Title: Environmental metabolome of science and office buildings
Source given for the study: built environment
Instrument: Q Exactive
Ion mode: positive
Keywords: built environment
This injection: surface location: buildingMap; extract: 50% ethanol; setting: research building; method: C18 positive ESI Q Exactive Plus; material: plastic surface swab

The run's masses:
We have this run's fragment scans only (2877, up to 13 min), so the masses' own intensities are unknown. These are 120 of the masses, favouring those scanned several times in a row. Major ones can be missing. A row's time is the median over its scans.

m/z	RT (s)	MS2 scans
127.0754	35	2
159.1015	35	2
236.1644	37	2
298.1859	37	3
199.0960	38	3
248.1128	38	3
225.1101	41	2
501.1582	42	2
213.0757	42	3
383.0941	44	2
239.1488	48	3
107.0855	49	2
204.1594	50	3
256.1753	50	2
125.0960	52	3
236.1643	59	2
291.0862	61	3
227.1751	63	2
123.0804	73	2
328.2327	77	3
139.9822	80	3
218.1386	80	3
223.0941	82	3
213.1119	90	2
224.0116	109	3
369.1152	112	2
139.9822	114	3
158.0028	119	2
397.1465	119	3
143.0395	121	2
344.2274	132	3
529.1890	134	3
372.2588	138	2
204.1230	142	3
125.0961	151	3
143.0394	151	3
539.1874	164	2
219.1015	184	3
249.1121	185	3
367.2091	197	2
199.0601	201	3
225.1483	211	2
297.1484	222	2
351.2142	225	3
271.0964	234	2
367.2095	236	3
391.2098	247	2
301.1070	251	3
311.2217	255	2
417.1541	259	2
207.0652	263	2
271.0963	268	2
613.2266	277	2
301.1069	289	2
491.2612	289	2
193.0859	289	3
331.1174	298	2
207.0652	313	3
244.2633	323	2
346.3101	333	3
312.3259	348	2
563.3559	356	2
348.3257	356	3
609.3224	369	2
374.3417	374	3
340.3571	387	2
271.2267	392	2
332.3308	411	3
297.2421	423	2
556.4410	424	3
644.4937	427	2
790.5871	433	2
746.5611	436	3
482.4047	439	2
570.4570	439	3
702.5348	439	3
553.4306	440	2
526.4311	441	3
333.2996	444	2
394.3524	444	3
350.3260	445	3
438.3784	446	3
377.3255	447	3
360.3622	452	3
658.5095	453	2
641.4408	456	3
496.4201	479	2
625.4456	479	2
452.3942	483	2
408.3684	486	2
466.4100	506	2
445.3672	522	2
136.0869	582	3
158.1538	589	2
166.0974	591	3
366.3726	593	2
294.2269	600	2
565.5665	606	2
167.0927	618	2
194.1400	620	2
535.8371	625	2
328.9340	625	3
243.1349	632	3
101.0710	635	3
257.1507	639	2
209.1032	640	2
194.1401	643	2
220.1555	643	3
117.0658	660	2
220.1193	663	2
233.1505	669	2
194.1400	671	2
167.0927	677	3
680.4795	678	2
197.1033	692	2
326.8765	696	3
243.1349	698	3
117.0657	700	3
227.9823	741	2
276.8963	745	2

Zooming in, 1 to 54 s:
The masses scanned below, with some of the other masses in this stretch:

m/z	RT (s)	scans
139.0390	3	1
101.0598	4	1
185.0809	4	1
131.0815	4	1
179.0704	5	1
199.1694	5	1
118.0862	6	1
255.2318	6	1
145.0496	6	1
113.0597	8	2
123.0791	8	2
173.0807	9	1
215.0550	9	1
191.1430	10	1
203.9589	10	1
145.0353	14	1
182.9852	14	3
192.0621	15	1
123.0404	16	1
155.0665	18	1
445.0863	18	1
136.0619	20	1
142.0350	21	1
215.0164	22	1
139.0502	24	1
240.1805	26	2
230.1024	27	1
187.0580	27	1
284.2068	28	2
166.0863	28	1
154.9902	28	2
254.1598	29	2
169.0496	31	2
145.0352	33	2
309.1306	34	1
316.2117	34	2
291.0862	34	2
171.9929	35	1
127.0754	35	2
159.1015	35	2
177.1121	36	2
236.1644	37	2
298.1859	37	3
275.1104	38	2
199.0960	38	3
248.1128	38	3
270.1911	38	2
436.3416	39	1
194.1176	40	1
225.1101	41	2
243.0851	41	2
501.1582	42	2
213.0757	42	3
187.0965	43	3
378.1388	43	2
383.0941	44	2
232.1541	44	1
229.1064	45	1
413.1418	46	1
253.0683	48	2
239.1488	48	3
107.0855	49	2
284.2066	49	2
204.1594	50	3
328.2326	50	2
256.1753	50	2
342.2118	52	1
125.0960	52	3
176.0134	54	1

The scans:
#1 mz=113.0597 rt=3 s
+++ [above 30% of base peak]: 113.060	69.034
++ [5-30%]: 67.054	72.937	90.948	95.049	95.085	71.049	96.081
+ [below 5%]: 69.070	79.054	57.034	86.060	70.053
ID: Composition C6H9O2+; not identified further. (p = 1.00).
Possible structures for C6H10O3 [M+H-H2O]+ (probability):
- (Hydroxyethyl)methacrylate, C=C(C)C(=O)OCCO 14%
- not listed 86%
Fragment ions:
- 113.060: C6H9O2+ precursor
- 95.049: C6H7O+
- 71.049: C4H7O+
- 69.070: C5H9+
- 69.034: C4H5O+
- 67.054: C5H7+
- 57.034: C3H5O+

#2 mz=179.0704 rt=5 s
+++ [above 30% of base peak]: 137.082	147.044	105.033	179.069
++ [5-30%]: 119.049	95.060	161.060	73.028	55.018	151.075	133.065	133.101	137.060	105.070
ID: Composition C10H11O3+; not identified further. (p = 1.00).
Fragment ions:
- 179.069: C10H11O3+ precursor
- 161.060: C10H9O2+
- 151.075: C9H11O2+
- 147.044: C9H7O2+
- 137.060: C8H9O2+
- 133.065: C9H9O+
- 119.049: C8H7O+
- 105.070: C8H9+
- 105.033: C7H5O+
- 73.028: C3H5O2+
- 55.018: C3H3O+

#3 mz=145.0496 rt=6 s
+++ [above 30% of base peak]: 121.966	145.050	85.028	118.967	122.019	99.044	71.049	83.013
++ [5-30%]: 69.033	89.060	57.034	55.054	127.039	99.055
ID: Composition C6H9O4+; not identified further.

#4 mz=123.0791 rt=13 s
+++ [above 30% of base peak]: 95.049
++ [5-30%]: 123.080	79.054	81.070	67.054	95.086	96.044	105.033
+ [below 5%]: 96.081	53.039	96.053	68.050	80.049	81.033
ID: Ion C8H11O+, likely [M+H]+ of C8H10O; structure open. (p = 0.76).
Fragment ions:
- 123.080: C8H11O+ precursor
- 95.086: C7H11+
- 95.049: C6H7O+
- 81.070: C6H9+
- 79.054: C6H7+
- 67.054: C5H7+
- 53.039: C4H5+

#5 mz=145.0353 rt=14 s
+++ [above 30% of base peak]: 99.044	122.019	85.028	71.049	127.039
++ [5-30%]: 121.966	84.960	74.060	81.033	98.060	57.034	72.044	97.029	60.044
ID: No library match. Formula: undetermined. Small ions: 99.044 C5H7O2+, 97.029 C5H5O2+, 85.028 C4H5O2+, 81.033 C5H5O+, 74.060 C3H8NO+, 72.044 C3H6NO+, 71.049 C4H7O+.

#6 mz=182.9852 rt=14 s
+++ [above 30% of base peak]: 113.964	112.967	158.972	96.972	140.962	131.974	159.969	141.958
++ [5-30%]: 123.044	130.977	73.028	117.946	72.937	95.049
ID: Likely inorganic or metal-containing ion. (p = 0.80)

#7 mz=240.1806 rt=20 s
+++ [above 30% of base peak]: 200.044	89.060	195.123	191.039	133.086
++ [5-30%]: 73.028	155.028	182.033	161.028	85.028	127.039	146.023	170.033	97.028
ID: Best ion formula, uncertain: C10H26NO5+.

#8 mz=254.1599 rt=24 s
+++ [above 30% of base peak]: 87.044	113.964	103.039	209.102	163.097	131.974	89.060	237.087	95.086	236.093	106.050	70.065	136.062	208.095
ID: Best ion formula, uncertain: C10H24NO6+. (p = 0.56).
Fragment ions:
- 209.102: C8H17O6+
- 163.097: C7H15O4+
- 103.039: C4H7O3+
- 95.086: C7H11+
- 89.060: C4H9O2+
- 87.044: C4H7O2+

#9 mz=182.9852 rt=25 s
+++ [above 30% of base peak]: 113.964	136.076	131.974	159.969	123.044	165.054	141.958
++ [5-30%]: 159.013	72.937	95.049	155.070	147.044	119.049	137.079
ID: Reads as iron adduct ion (FeC5H7N2O2+). (p = 0.77)

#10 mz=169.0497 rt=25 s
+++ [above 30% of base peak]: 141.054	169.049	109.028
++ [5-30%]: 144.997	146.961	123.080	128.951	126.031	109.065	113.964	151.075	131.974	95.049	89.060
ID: Ion C8H9O4+, likely [M+H]+ of C8H8O4; structure open. (p = 0.94).
Possible structures for C8H8O4 [M+H]+ (probability):
- 2,6-Dimethoxyquinone, COC1=CC(=O)C=C(OC)C1=O 9%
- 2,5-dihydroxy-4-methoxybenzaldehyde, COc1cc(O)c(C=O)cc1O 5%
- not listed 86%
Fragment ions:
- 169.049: C8H9O4+ precursor
- 141.054: C7H9O3+
- 126.031: C6H6O3+•
- 109.028: C6H5O2+
- 95.049: C6H7O+

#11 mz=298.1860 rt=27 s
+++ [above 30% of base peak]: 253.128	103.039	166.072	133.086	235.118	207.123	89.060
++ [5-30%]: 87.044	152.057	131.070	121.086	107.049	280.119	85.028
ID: Ion C12H28NO7+, likely [M+NH4]+ of C12H24O7; structure open. A better scan would help confirm this. (p = 0.88).
Possible structures for C12H24O7 [M+NH4]+ (probability):
- CCOC(=O)COCCOCCOCCOCCO 39%
- not listed 61%
Fragment ions:
- 253.128: C10H21O7+
- 235.118: C10H19O6+
- 207.123: C9H19O5+
- 133.086: C6H13O3+
- 131.070: C6H11O3+
- 121.086: C5H13O3+
- 107.049: C7H7O+
- 103.039: C4H7O3+
- 89.060: C4H9O2+
- 87.044: C4H7O2+
- 85.028: C4H5O2+

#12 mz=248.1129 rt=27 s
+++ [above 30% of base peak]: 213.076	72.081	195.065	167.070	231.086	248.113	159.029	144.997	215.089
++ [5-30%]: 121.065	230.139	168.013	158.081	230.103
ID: Composition C10H18NO6+; not identified further. (p = 0.99).
Possible structures for C10H17NO6 [M+H]+ (probability):
- CC(C)(N)COC1=C(O)C(=O)OC1C(O)CO 7%
- 4-amino-4-(2-carboxyethyl)heptanedioic acid, NC(CCC(=O)O)(CCC(=O)O)CCC(=O)O 6%
- not listed 87%
Fragment ions:
- 248.113: C10H18NO6+ precursor
- 231.086: C10H15O6+
- 230.103: C10H16NO5+
- 213.076: C10H13O5+
- 195.065: C10H11O4+
- 167.070: C9H11O3+
- 159.029: C6H7O5+
- 158.081: C7H12NO3+
- 121.065: C8H9O+
- 72.081: C4H10N+

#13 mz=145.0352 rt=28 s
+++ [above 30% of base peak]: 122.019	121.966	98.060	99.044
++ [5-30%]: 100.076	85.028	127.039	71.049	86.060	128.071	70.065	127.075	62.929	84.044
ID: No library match. Formula: undetermined. Small ions: 99.044 C5H7O2+, 85.028 C4H5O2+, 84.044 C4H6NO+, 71.049 C4H7O+.

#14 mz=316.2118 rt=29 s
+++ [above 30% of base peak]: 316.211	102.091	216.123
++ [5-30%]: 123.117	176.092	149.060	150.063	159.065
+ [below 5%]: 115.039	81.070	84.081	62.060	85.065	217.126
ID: Ion C16H30NO5+, likely [M+H]+ of C16H29NO5; structure open. (p = 0.98).
Possible structures for C16H29NO5 [M+H]+ (probability):
- COC(=O)CCC(=O)OCCN1C(C)(C)CC(O)CC1(C)C 49%
- C=C(CC(=O)OC)OOCCN1C(C)(C)CC(O)CC1(C)C 6%
- COC(=O)CCC(=O)OCCN1C(C)(C)CCC(O)C1(C)C 3%
- not listed 42%
Fragment ions:
- 316.211: C16H30NO5+ precursor
- 216.123: C10H18NO4+
- 176.092: C7H14NO4+
- 159.065: C7H11O4+
- 149.060: C9H9O2+
- 123.117: C9H15+
- 115.039: C5H7O3+
- 102.091: C5H12NO+
- 85.065: C5H9O+
- 84.081: C5H10N+
- 81.070: C6H9+
- 62.060: C2H8NO+

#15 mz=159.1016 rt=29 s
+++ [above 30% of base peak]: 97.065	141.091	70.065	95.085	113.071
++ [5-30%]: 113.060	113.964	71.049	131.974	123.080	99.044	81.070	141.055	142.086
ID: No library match. Formula: undetermined. Neutral losses: H2O to 141.091, 2 H2O to 123.080, C2H6O to 113.060, CH2O2 + H2O to 95.085. Small ions: 141.091 C8H13O2+, 113.071 C5H9N2O+, 113.060 C6H9O2+, 99.044 C5H7O2+, 97.065 C6H9O+, 95.085 C7H11+, 81.070 C6H9+, 71.049 C4H7O+.

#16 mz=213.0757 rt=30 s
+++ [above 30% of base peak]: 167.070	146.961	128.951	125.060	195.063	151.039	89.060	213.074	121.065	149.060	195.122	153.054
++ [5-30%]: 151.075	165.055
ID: Ion C10H13O5+, likely [M+H]+ of C10H12O5; structure open. (p = 0.98).
Fragment ions:
- 213.074: C10H13O5+ precursor
- 167.070: C9H11O3+
- 165.055: C9H9O3+
- 153.054: C8H9O3+
- 151.075: C9H11O2+
- 151.039: C8H7O3+
- 149.060: C9H9O2+
- 125.060: C7H9O2+
- 121.065: C8H9O+
- 89.060: C4H9O2+

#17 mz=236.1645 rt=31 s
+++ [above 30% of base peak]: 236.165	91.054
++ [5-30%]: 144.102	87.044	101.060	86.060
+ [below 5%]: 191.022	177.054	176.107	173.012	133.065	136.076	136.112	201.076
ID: Composition C14H22NO2+; not identified further. (p = 1.00).
Fragment ions:
- 236.165: C14H22NO2+ precursor
- 176.107: C11H14NO+
- 144.102: C7H14NO2+
- 136.112: C9H14N+
- 136.076: C8H10NO+
- 133.065: C9H9O+
- 101.060: C5H9O2+
- 91.054: C7H7+
- 87.044: C4H7O2+
- 86.060: C4H8NO+

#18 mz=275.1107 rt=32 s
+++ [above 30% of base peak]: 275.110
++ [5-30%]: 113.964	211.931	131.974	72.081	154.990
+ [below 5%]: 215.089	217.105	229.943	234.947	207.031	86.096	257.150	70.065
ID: Likely metal adduct ion. (p = 0.50)

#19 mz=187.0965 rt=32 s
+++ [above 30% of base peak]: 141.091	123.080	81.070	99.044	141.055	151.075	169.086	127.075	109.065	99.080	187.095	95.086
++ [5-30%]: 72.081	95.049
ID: Composition C9H15O4+; not identified further. (p = 1.00).
Fragment ions:
- 187.095: C9H15O4+ precursor
- 169.086: C9H13O3+
- 151.075: C9H11O2+
- 141.091: C8H13O2+
- 141.055: C7H9O3+
- 127.075: C7H11O2+
- 123.080: C8H11O+
- 109.065: C7H9O+
- 99.080: C6H11O+
- 99.044: C5H7O2+
- 95.086: C7H11+
- 95.049: C6H7O+
- 81.070: C6H9+

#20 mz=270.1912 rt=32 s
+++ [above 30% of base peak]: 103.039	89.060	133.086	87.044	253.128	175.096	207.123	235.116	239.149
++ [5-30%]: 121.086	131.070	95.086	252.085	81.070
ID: Best ion formula, uncertain: C11H28NO6+. This ion alone may not settle the call. (p = 0.56).
Fragment ions:
- 239.149: C10H23O6+
- 207.123: C9H19O5+
- 175.096: C8H15O4+
- 133.086: C6H13O3+
- 131.070: C6H11O3+
- 121.086: C5H13O3+
- 103.039: C4H7O3+
- 95.086: C7H11+
- 89.060: C4H9O2+
- 87.044: C4H7O2+
- 81.070: C6H9+

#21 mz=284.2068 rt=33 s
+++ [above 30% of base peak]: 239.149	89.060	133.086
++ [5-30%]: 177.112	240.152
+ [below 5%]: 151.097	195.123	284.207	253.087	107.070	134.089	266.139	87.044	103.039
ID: Tentatively 3,6,9,12,15-Pentaoxaheptadecan-1-ol, CCOCCOCCOCCOCCOCCO (C12H26O6, [M+NH4]+). (p = 0.55). Likely class: Organooxygen compounds.
Possible structures for C12H26O6 [M+NH4]+ (probability):
- 3,6,9,12,15-Pentaoxaheptadecan-1-ol, CCOCCOCCOCCOCCOCCO 55%
- not listed 45%
Fragment ions:
- 284.207: C12H30NO6+ precursor
- 239.149: C10H23O6+
- 151.097: C6H15O4+
- 133.086: C6H13O3+
- 89.060: C4H9O2+

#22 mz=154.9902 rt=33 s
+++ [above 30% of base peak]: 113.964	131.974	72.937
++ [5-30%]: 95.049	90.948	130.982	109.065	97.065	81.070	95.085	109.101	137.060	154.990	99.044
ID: Reads as iron adduct ion (FeC4H7N2O+). (p = 0.89)

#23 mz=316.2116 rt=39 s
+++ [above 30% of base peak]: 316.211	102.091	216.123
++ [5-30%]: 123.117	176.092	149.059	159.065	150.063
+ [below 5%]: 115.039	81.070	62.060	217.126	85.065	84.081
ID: Ion C16H30NO5+, likely [M+H]+ of C16H29NO5; structure open. (p = 0.98).
Possible structures for C16H29NO5 [M+H]+ (probability):
- COC(=O)CCC(=O)OCCN1C(C)(C)CC(O)CC1(C)C 49%
- C=C(CC(=O)OC)OOCCN1C(C)(C)CC(O)CC1(C)C 6%
- COC(=O)CCC(=O)OCCN1C(C)(C)CCC(O)C1(C)C 3%
- not listed 42%
Fragment ions:
- 316.211: C16H30NO5+ precursor
- 216.123: C10H18NO4+
- 176.092: C7H14NO4+
- 159.065: C7H11O4+
- 149.059: C9H9O2+
- 123.117: C9H15+
- 115.039: C5H7O3+
- 102.091: C5H12NO+
- 85.065: C5H9O+
- 84.081: C5H10N+
- 81.070: C6H9+
- 62.060: C2H8NO+

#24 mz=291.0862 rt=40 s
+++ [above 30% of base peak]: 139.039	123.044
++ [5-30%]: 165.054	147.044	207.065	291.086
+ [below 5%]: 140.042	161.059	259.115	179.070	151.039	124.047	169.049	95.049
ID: epicatechin, C15H14O6, [M+H]+, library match (level 2). SMILES Oc1cc(O)c2c(c1)OC(c1ccc(O)c(O)c1)C(O)C2 The spectrum does not separate it from 3`,4,4`,5,7-Pentahydroxyflavan (Oc1cc(O)c2c(c1)OC(c1ccc(O)c(O)c1)CC2O). Class: Flavonoids.
Fragment ions:
- 291.086: C15H15O6+ precursor
- 207.065: C11H11O4+
- 179.070: C10H11O3+
- 169.049: C8H9O4+
- 165.054: C9H9O3+
- 161.059: C10H9O2+
- 151.039: C8H7O3+
- 147.044: C9H7O2+
- 139.039: C7H7O3+
- 123.044: C7H7O2+
- 95.049: C6H7O+

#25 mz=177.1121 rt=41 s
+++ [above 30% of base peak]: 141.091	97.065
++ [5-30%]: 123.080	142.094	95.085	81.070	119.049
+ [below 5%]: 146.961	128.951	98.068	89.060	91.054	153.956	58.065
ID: Composition C8H17O4+; not identified further. (p = 1.00).
Fragment ions:
- 141.091: C8H13O2+
- 123.080: C8H11O+
- 97.065: C6H9O+
- 95.085: C7H11+
- 81.070: C6H9+

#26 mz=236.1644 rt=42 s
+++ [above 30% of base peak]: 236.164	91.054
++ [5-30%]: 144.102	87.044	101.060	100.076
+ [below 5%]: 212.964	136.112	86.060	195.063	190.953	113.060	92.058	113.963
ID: Composition C14H22NO2+; not identified further. (p = 1.00).
Fragment ions:
- 236.164: C14H22NO2+ precursor
- 144.102: C7H14NO2+
- 136.112: C9H14N+
- 113.060: C6H9O2+
- 101.060: C5H9O2+
- 100.076: C5H10NO+
- 91.054: C7H7+
- 87.044: C4H7O2+
- 86.060: C4H8NO+

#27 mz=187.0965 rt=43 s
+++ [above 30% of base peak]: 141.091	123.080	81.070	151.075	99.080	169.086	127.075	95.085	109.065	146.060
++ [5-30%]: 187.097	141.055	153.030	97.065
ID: Composition C9H15O4+; not identified further. (p = 1.00).
Fragment ions:
- 187.097: C9H15O4+ precursor
- 169.086: C9H13O3+
- 151.075: C9H11O2+
- 141.091: C8H13O2+
- 141.055: C7H9O3+
- 127.075: C7H11O2+
- 123.080: C8H11O+
- 109.065: C7H9O+
- 99.080: C6H11O+
- 97.065: C6H9O+
- 95.085: C7H11+
- 81.070: C6H9+

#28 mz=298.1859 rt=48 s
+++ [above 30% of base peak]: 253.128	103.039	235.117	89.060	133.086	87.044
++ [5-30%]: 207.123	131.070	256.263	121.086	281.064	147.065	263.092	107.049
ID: Ion C12H28NO7+, likely [M+NH4]+ of C12H24O7; structure open. (p = 0.93).
Fragment ions:
- 253.128: C10H21O7+
- 235.117: C10H19O6+
- 207.123: C9H19O5+
- 147.065: C6H11O4+
- 133.086: C6H13O3+
- 131.070: C6H11O3+
- 121.086: C5H13O3+
- 107.049: C7H7O+
- 103.039: C4H7O3+
- 89.060: C4H9O2+
- 87.044: C4H7O2+

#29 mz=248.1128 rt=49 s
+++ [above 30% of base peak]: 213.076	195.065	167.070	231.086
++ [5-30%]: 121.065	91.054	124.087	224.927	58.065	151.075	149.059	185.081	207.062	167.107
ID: Ion C10H18NO6+, likely [M+NH4]+ of C10H14O6; structure open. (p = 0.96).
Fragment ions:
- 231.086: C10H15O6+
- 213.076: C10H13O5+
- 195.065: C10H11O4+
- 185.081: C9H13O4+
- 167.070: C9H11O3+
- 151.075: C9H11O2+
- 149.059: C9H9O2+
- 121.065: C8H9O+
- 91.054: C7H7+

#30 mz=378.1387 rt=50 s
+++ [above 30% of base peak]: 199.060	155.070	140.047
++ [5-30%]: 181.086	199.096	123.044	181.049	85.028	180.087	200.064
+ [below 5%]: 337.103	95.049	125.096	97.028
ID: Glucosyringic acid, COc1cc(C(=O)O)cc(OC)c1OC1OC(CO)C(O)C(O)C1O or a close isomer (C15H20O10, [M+NH4]+). (p = 0.94). Likely class: Tannins.
Possible structures for C15H20O10 [M+NH4]+ (probability):
- Glucosyringic acid, COc1cc(C(=O)O)cc(OC)c1OC1OC(CO)C(O)C(O)C1O 35%
- Benzoic acid + 1O, 2MeO, O-Hex, COc1cc(C(=O)OC2OC(CO)C(O)C(O)C2O)cc(OC)c1O 18%
- not listed 47%
Fragment ions:
- 199.096: C10H15O4+
- 199.060: C9H11O5+
- 181.086: C10H13O3+
- 181.049: C9H9O4+
- 180.087: C6H14NO5+
- 155.070: C8H11O3+
- 140.047: C7H8O3+•
- 123.044: C7H7O2+
- 85.028: C4H5O2+

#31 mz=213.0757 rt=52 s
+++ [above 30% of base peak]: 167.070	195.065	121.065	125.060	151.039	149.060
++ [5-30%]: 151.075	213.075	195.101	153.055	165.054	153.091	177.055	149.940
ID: Composition C10H13O5+; not identified further. (p = 1.00).
Fragment ions:
- 213.075: C10H13O5+ precursor
- 195.065: C10H11O4+
- 177.055: C10H9O3+
- 167.070: C9H11O3+
- 165.054: C9H9O3+
- 153.055: C8H9O3+
- 151.075: C9H11O2+
- 151.039: C8H7O3+
- 149.060: C9H9O2+
- 125.060: C7H9O2+
- 121.065: C8H9O+

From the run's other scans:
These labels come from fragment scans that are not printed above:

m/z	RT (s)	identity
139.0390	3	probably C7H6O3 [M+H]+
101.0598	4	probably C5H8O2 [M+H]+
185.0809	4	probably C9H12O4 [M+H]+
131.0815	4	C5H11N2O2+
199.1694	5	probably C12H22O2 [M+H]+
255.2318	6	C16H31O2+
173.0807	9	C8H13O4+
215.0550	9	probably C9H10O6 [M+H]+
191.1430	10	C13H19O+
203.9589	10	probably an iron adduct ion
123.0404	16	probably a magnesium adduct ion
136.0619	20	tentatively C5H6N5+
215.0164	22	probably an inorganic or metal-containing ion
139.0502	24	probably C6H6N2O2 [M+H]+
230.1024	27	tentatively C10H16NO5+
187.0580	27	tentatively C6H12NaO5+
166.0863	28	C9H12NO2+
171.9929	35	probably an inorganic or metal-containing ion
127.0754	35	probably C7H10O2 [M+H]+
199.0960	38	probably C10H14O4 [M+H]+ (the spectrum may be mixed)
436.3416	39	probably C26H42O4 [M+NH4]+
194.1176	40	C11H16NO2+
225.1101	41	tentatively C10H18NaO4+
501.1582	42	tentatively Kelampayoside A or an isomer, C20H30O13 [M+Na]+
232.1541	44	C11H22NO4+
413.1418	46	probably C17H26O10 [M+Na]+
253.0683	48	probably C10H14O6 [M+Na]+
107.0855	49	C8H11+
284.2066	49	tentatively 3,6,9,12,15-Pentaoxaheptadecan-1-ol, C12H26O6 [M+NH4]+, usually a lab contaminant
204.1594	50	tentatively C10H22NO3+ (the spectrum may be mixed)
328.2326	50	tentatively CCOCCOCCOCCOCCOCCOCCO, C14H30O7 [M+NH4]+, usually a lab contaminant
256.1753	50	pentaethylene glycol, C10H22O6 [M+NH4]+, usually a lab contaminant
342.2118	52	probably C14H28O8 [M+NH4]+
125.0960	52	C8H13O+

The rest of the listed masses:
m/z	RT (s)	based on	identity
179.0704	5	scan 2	C10H11O3+
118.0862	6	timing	probably [M+NH4]+ of the molecule that gives 101.0598 (C5H8O2)
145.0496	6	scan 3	probably C6H9O4+
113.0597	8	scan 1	C6H9O2+
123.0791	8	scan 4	probably C8H10O [M+H]+
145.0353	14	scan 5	no label
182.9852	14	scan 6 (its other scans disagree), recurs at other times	probably an inorganic or metal-containing ion (perhaps background, or a peak's tail)
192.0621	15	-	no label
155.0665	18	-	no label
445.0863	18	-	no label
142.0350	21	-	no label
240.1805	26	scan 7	tentatively C10H26NO5+
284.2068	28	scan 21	tentatively 3,6,9,12,15-Pentaoxaheptadecan-1-ol, C12H26O6 [M+NH4]+, usually a lab contaminant
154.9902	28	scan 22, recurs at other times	probably an iron adduct ion (perhaps background, or a peak's tail)
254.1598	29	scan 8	tentatively C10H24NO6+
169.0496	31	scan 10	probably C8H8O4 [M+H]+
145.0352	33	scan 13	no label
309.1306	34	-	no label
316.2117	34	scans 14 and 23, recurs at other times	probably C16H29NO5 [M+H]+ (perhaps background, or a peak's tail)
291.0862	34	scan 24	putatively epicatechin or an isomer, C15H14O6 [M+H]+
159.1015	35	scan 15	no label
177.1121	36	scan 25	C8H17O4+
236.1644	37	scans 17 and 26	C14H22NO2+
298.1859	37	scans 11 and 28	probably C12H24O7 [M+NH4]+
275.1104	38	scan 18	probably a metal adduct ion
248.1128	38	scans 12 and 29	probably C10H14O6 [M+NH4]+
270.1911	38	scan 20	tentatively C11H28NO6+
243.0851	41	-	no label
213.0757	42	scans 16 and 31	probably C10H12O5 [M+H]+
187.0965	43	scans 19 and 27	C9H15O4+
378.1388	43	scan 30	Glucosyringic acid or an isomer, C15H20O10 [M+NH4]+
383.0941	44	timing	probably [M+Na]+ of the molecule that gives 378.1388 (Glucosyringic acid or an isomer)
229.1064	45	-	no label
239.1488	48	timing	probably [M+H]+ of the molecule that gives 256.1753 (pentaethylene glycol), usually a lab contaminant
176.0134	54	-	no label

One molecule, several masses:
- At 4 s, 2 masses probably come from one molecule, C5H8O2: 101.0598 [M+H]+ and 118.0862 [M+NH4]+.
- At 43 s, 2 masses probably come from one molecule, Glucosyringic acid or an isomer (C15H20O10): 378.1388 [M+NH4]+ and 383.0941 [M+Na]+.
- At 50 s, 2 masses probably come from one molecule, pentaethylene glycol (C10H22O6), usually a lab contaminant: 256.1753 [M+NH4]+ and 239.1488 [M+H]+.